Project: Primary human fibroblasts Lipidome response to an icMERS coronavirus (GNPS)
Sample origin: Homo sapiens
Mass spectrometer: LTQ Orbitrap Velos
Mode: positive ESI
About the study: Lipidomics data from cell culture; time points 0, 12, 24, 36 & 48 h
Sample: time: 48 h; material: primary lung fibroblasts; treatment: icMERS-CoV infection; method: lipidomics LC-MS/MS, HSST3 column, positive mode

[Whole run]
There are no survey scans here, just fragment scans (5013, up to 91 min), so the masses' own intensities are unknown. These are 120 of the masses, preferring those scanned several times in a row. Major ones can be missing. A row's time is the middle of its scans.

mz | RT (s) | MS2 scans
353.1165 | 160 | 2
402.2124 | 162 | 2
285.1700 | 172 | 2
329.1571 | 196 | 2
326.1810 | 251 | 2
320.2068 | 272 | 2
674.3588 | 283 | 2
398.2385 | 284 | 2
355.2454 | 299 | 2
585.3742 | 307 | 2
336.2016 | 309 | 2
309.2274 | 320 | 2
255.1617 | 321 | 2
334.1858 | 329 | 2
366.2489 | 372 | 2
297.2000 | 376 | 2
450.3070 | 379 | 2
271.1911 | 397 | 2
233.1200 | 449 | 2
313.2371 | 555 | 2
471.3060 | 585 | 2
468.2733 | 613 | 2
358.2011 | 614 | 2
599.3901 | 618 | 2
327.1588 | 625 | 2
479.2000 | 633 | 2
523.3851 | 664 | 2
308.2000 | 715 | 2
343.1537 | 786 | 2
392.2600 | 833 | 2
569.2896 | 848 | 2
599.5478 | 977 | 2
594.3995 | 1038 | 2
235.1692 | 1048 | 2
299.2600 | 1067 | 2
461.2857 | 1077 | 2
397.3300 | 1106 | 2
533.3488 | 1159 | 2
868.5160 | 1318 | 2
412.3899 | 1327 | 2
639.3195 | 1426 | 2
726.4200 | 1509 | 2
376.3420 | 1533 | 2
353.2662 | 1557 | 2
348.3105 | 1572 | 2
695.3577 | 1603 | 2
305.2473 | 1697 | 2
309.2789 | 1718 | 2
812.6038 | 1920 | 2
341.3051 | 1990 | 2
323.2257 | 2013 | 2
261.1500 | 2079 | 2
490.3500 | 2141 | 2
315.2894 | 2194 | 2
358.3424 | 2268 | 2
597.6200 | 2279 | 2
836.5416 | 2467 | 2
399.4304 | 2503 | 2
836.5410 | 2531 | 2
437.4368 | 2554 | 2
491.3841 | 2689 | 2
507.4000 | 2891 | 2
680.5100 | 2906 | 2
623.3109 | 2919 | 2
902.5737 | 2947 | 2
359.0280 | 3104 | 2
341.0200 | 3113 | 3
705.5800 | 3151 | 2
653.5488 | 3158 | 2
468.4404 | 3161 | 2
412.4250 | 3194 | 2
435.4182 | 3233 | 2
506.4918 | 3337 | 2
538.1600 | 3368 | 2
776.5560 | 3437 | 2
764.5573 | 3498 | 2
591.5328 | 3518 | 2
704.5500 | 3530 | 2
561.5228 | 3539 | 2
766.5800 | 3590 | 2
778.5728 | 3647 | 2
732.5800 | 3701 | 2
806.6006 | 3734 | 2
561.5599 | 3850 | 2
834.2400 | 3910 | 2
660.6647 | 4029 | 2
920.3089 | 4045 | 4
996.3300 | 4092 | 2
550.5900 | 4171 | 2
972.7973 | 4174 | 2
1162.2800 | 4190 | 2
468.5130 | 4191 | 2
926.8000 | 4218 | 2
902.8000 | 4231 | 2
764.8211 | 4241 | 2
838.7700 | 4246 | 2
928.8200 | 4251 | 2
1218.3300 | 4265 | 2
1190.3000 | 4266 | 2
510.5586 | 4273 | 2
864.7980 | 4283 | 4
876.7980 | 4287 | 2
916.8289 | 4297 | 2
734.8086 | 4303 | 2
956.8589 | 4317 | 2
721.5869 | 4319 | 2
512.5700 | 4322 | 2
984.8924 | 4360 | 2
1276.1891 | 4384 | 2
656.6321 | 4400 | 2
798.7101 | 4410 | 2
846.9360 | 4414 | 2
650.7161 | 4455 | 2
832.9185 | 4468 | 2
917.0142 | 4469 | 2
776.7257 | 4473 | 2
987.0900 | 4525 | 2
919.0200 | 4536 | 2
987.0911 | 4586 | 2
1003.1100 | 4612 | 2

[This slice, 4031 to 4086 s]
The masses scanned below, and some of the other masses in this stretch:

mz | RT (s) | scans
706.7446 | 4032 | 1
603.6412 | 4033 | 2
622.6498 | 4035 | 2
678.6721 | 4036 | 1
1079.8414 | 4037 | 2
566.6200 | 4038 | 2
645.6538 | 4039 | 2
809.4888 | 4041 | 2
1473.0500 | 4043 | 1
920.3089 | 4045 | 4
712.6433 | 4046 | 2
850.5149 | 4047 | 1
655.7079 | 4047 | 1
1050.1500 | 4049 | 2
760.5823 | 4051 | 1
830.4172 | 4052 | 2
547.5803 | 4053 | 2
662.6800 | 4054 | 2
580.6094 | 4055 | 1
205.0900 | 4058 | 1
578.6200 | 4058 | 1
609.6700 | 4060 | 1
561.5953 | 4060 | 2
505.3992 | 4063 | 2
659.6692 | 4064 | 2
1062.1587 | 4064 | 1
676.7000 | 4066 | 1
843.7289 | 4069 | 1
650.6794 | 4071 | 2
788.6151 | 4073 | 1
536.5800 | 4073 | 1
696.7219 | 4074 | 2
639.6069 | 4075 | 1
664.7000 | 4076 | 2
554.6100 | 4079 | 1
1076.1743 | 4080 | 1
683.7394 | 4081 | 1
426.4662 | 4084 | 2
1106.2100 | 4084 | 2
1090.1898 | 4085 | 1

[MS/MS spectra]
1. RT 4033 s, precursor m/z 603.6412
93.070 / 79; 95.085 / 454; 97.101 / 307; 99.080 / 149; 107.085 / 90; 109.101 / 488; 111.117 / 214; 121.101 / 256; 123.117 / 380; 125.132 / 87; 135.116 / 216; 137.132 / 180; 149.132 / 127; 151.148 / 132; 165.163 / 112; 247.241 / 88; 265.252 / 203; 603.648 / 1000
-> Ranked ion formulas (unconfirmed): C42H83O+, score 0.70. Top candidate: [M+H]+ of C42H82O. Under C42H83O+: peaks explained: 265.252 C18H33O+, 247.241 C18H31+, 165.163 C12H21+, 151.148 C11H19+, 149.132 C11H17+, 137.132 C10H17+, 135.116 C10H15+, 125.132 C9H17+, 123.117 C9H15+, 121.101 C9H13+, 111.117 C8H15+, 109.101 C8H13+, 107.085 C8H11+, 99.080 C6H11O+, 97.101 C7H13+, 95.085 C7H11+, 93.070 C7H9+. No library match.

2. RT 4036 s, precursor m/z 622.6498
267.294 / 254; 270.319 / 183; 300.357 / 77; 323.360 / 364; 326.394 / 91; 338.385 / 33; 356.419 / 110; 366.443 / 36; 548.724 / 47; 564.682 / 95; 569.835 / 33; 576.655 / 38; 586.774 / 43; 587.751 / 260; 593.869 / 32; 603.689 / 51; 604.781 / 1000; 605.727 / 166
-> Ion formula probably C41H84NO2+. This scan alone may not settle the call.

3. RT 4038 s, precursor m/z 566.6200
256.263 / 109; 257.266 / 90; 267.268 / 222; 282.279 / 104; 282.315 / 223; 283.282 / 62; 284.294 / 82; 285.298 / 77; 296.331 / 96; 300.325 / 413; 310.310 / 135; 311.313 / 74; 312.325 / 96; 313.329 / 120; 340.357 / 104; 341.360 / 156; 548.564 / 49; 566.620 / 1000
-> Ranked ion formulas (unconfirmed): C38H80NO+, score 0.19. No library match.

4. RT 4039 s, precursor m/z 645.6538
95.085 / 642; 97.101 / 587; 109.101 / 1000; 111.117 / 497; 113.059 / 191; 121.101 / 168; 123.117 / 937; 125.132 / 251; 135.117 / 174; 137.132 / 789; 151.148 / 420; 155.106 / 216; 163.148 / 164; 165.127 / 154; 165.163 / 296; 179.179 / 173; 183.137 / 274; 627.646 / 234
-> Ion formula probably C44H85O2+. Estimated probability 0.64.
Peaks:
  627.646 = C44H83O+ loss of H2O
  183.137 = C11H19O2+
  179.179 = C13H23+
  165.163 = C12H21+
  165.127 = C11H17O+
  163.148 = C12H19+
  155.106 = C9H15O2+
  151.148 = C11H19+
  137.132 = C10H17+
  135.117 = C10H15+
  125.132 = C9H17+
  123.117 = C9H15+
  121.101 = C9H13+
  113.059 = C6H9O2+
  111.117 = C8H15+
  109.101 = C8H13+
  97.101 = C7H13+
  95.085 = C7H11+

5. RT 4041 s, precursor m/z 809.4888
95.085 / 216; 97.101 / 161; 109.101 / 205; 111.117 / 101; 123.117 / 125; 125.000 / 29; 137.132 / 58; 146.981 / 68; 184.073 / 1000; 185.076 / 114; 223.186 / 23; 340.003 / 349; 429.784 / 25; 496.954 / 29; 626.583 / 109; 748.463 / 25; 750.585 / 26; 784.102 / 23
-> By mass alone: 137.132 C10H17+, 123.117 C9H15+, 111.117 C8H15+, 109.101 C8H13+, 97.101 C7H13+, 95.085 C7H11+. No confident formula. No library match.

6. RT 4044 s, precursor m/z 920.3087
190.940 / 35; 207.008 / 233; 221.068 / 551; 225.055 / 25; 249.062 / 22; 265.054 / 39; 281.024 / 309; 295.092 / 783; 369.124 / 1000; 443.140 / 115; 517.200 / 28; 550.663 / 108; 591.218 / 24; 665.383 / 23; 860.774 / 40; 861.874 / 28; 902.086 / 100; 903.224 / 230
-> Likely siloxane background ion. This scan alone may not settle the call. Estimated probability 0.93.

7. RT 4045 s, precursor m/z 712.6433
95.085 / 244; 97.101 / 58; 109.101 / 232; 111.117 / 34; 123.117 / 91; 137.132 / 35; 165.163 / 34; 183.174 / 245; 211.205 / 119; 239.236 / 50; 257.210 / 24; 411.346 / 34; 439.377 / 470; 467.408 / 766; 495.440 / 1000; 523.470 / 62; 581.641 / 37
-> Level 3: TG 40:0 | C43H82O6 | [M+NH4]+.
Peaks:
  523.470 = C33H63O4+ loss of C10H23NO2
  495.440 = C31H59O4+
  467.408 = C29H55O4+
  439.377 = C27H51O4+
  239.236 = C16H31O+
  211.205 = C14H27O+
  183.174 = C12H23O+
  123.117 = C9H15+
  109.101 = C8H13+
  97.101 = C7H13+
  95.085 = C7H11+

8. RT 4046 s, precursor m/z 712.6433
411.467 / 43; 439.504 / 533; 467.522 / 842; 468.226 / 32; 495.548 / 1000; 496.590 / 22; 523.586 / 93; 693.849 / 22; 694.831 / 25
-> Composition C43H86NO6+; not identified further. This scan alone may not settle the call.

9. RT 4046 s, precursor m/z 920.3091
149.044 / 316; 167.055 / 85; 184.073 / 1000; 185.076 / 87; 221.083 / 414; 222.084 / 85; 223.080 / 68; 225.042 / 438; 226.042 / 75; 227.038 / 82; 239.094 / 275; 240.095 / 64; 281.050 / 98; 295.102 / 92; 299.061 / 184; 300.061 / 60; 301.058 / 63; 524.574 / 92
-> Likely siloxane background ion. Estimated probability 0.95.

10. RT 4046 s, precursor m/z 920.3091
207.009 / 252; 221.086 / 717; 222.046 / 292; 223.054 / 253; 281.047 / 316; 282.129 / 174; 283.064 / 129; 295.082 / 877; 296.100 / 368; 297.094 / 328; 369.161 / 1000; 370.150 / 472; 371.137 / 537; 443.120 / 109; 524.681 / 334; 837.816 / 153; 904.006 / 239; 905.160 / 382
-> Likely siloxane background ion. This scan alone may not settle the call. Estimated probability 0.93.

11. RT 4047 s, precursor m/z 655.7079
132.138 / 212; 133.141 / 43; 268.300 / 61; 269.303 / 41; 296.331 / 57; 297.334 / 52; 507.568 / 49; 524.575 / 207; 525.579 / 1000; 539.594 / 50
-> Likely inorganic or metal-containing ion. Estimated probability 0.80.

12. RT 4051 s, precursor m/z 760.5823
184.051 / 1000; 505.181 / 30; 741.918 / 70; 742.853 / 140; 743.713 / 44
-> Probably PC 34:1, C42H82NO8P, as [M+H]+. Estimated probability 0.84.

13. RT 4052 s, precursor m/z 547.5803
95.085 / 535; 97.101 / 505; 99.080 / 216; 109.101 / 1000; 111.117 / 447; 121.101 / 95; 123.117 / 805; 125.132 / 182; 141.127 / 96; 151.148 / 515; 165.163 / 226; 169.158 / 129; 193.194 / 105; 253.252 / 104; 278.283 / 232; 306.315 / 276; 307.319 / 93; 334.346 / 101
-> By mass alone: 165.163 C12H21+, 151.148 C11H19+, 125.132 C9H17+, 123.117 C9H15+, 121.101 C9H13+, 111.117 C8H15+, 109.101 C8H13+, 97.101 C7H13+, 95.085 C7H11+. Ranked ion formulas (unconfirmed): C38H75O+, score 0.43. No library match.

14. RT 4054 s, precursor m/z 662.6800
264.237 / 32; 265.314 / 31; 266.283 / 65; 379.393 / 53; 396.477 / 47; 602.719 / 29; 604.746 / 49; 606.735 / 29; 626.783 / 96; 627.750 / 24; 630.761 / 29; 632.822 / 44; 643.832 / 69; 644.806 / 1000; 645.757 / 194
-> Ion formula probably C44H88NO2+.

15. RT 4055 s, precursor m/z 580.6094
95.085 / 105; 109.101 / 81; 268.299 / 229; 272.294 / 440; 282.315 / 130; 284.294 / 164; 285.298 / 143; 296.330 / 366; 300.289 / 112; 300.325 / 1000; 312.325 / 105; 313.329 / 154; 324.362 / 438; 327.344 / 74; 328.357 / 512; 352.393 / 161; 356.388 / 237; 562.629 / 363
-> Likely inorganic or metal-containing ion. This scan alone may not settle the call. Estimated probability 0.78.

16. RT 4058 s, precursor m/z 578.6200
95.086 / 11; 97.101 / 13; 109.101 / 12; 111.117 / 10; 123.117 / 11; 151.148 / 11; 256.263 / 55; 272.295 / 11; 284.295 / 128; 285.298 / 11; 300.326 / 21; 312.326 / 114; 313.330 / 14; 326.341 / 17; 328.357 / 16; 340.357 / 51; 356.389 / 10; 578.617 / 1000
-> Likely formula C39H79NO ([M+H]+, ion C39H80NO+). Estimated probability 0.91.
Ranked candidates for C39H79NO [M+H]+:
  nonatriacontanamide, CCCCCCCCCCCCCCCCCCCCCCCCCCCCCCCCCCCCCCC(N)=O: 0.09
  N-octadecylhenicosanamide, CCCCCCCCCCCCCCCCCCCCC(=O)NCCCCCCCCCCCCCCCCCC: 0.06
  CCCCCCCCCCCCCCCCCCCCCC(=O)NCCCCCCCCCCCCCCCCC (in silico): 0.04
  CCCCCCCCCCCCCCCCCCCNC(=O)CCCCCCCCCCCCCCCCCCC (in silico): 0.04
  other: 0.77
Peaks:
  578.617 = C39H80NO+ precursor
  356.389 = C23H50NO+
  340.357 = C22H46NO+
  328.357 = C21H46NO+
  326.341 = C21H44NO+
  312.326 = C20H42NO+
  300.326 = C19H42NO+
  284.295 = C18H38NO+
  272.295 = C17H38NO+
  256.263 = C16H34NO+
  151.148 = C11H19+
  123.117 = C9H15+
  111.117 = C8H15+
  109.101 = C8H13+
  97.101 = C7H13+
  95.086 = C7H11+

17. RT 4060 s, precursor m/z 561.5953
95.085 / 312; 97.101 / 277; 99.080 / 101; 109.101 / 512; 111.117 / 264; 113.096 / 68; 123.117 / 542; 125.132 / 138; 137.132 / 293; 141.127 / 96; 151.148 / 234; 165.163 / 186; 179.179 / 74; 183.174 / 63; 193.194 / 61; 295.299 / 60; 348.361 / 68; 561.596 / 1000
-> Appears at about the same time as scan 16, and together they fit one molecule, C39H79NO, as [M+H]+ there and [M+H-NH3]+ here. That would make the ion C39H77O+.
Ranked candidates for C39H76O [M+H]+:
  nonatriacont-30-en-2-one, CCCCCCCCC=CCCCCCCCCCCCCCCCCCCCCCCCCCCCC(C)=O: 0.35
  other: 0.65
Peaks:
  561.596 = C39H77O+ precursor
  295.299 = C20H39O+
  193.194 = C14H25+
  183.174 = C12H23O+
  179.179 = C13H23+
  165.163 = C12H21+
  151.148 = C11H19+
  141.127 = C9H17O+
  137.132 = C10H17+
  125.132 = C9H17+
  123.117 = C9H15+
  113.096 = C7H13O+
  111.117 = C8H15+
  109.101 = C8H13+
  99.080 = C6H11O+
  97.101 = C7H13+
  95.085 = C7H11+

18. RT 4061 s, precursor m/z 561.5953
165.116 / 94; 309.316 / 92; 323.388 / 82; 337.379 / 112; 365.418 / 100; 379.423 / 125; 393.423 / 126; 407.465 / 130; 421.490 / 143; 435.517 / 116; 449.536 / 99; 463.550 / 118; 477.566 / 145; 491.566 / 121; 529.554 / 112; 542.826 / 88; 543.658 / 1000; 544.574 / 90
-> Elutes with scan 16, and together they fit one molecule, C39H79NO, as [M+H]+ there and [M+H-NH3]+ here. So this ion is probably C39H77O+.

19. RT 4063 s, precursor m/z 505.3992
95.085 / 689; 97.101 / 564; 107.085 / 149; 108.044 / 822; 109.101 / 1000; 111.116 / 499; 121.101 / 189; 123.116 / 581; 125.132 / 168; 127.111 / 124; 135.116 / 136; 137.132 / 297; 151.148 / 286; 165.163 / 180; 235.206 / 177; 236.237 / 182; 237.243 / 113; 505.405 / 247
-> By mass alone: 165.163 C12H21+, 137.132 C10H17+, 135.116 C10H15+, 125.132 C9H17+, 121.101 C9H13+, 111.116 C8H15+, 109.101 C8H13+, 97.101 C7H13+, 95.085 C7H11+. Ranked ion formulas (unconfirmed): C30H53N2O4+, score 0.34. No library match.

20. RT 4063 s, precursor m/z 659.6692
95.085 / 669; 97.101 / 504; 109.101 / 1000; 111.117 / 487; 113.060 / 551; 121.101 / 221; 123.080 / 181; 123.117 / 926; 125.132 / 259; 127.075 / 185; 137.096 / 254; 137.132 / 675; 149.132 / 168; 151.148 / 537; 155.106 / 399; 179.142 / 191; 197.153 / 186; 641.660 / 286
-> Formula only (level 4): ion C45H87O2+; adduct uncertain.
Peaks:
  641.660 = C45H85O+ loss of H2O
  197.153 = C12H21O2+
  179.142 = C12H19O+
  155.106 = C9H15O2+
  151.148 = C11H19+
  149.132 = C11H17+
  137.132 = C10H17+
  137.096 = C9H13O+
  127.075 = C7H11O2+
  125.132 = C9H17+
  123.117 = C9H15+
  123.080 = C8H11O+
  121.101 = C9H13+
  113.060 = C6H9O2+
  111.117 = C8H15+
  109.101 = C8H13+
  97.101 = C7H13+
  95.085 = C7H11+

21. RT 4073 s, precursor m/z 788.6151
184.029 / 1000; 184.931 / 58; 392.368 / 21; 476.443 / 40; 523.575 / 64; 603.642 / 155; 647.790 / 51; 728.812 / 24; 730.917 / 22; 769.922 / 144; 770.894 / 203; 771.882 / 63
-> Ion formula probably C44H87NO8P+. Estimated probability 0.59.
Peaks:
  603.642 = C42H83O+ loss of C2H4NO7P
  476.443 = C31H58NO2+

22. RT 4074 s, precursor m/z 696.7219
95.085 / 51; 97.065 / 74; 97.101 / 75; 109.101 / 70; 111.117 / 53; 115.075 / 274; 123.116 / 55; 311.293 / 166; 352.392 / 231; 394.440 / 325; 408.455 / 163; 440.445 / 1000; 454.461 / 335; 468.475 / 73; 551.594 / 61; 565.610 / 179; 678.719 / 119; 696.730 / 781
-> By mass alone: 123.116 C9H15+, 111.117 C8H15+, 109.101 C8H13+, 97.101 C7H13+, 95.085 C7H11+. Ranked ion formulas (unconfirmed): C45H94NO3+, score 0.28. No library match.

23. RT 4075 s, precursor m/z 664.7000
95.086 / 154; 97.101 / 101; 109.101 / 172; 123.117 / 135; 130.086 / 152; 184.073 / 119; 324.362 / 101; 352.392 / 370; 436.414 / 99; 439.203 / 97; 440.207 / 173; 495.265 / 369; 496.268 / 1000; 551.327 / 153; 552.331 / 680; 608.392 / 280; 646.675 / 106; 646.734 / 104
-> Ion formula probably C44H90NO2+. This scan alone may not settle the call.

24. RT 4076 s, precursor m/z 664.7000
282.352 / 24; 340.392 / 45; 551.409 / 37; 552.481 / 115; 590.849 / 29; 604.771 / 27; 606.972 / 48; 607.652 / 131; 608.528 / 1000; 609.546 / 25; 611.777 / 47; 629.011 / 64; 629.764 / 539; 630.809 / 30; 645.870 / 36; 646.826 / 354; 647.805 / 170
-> Ion formula probably C44H90NO2+. This scan alone may not settle the call. Some main peaks are unassigned, so the spectrum may be mixed.

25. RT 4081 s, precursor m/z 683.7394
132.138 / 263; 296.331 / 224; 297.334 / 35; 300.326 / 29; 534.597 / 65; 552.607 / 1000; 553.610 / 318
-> Likely inorganic or metal-containing ion. This scan alone may not settle the call. Estimated probability 0.77.

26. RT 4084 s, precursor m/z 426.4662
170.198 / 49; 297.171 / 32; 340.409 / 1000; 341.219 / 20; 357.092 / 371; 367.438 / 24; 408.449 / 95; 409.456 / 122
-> Composition C28H60NO+; not identified further. This scan alone may not settle the call.

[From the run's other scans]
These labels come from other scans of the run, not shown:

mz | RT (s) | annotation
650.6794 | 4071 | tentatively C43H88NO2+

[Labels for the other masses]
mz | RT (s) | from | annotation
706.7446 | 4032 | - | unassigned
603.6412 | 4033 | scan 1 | unassigned
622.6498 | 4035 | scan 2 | tentatively C41H84NO2+
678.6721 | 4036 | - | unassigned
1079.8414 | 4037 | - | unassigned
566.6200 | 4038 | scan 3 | unassigned
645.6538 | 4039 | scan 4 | tentatively C44H85O2+
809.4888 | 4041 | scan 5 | unassigned
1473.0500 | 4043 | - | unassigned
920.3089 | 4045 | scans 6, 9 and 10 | probably a siloxane background ion
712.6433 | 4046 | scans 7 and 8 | TG 40:0, C43H82O6 [M+NH4]+
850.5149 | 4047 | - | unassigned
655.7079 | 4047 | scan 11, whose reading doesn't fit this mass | unassigned
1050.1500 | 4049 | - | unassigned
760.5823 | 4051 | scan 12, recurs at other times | likely PC 34:1, C42H82NO8P [M+H]+ (perhaps background, or a peak's tail)
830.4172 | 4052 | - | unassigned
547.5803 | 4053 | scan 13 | unassigned
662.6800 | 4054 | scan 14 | tentatively C44H88NO2+
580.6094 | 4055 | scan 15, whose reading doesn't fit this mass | unassigned
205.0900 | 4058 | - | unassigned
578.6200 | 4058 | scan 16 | probably C39H79NO [M+H]+
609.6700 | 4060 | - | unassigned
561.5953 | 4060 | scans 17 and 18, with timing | probably [M+H-NH3]+ of the molecule that gives 578.6200 (C39H79NO)
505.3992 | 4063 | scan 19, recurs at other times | unassigned (perhaps background, or a peak's tail)
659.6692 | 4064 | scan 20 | C45H87O2+
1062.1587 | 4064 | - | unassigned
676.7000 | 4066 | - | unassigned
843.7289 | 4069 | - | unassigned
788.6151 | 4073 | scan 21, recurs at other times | tentatively C44H87NO8P+ (perhaps background, or a peak's tail)
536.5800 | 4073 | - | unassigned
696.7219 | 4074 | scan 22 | unassigned
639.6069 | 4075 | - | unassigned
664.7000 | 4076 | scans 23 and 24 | tentatively C44H90NO2+
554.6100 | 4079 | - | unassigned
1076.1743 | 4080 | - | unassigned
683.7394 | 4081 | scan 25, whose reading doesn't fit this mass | unassigned
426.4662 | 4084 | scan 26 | probably C28H60NO+
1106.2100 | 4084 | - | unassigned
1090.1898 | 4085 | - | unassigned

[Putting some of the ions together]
- At 4058 s, 2 masses probably come from one molecule, C39H79NO: 578.6200 [M+H]+ and 561.5953 [M+H-NH3]+.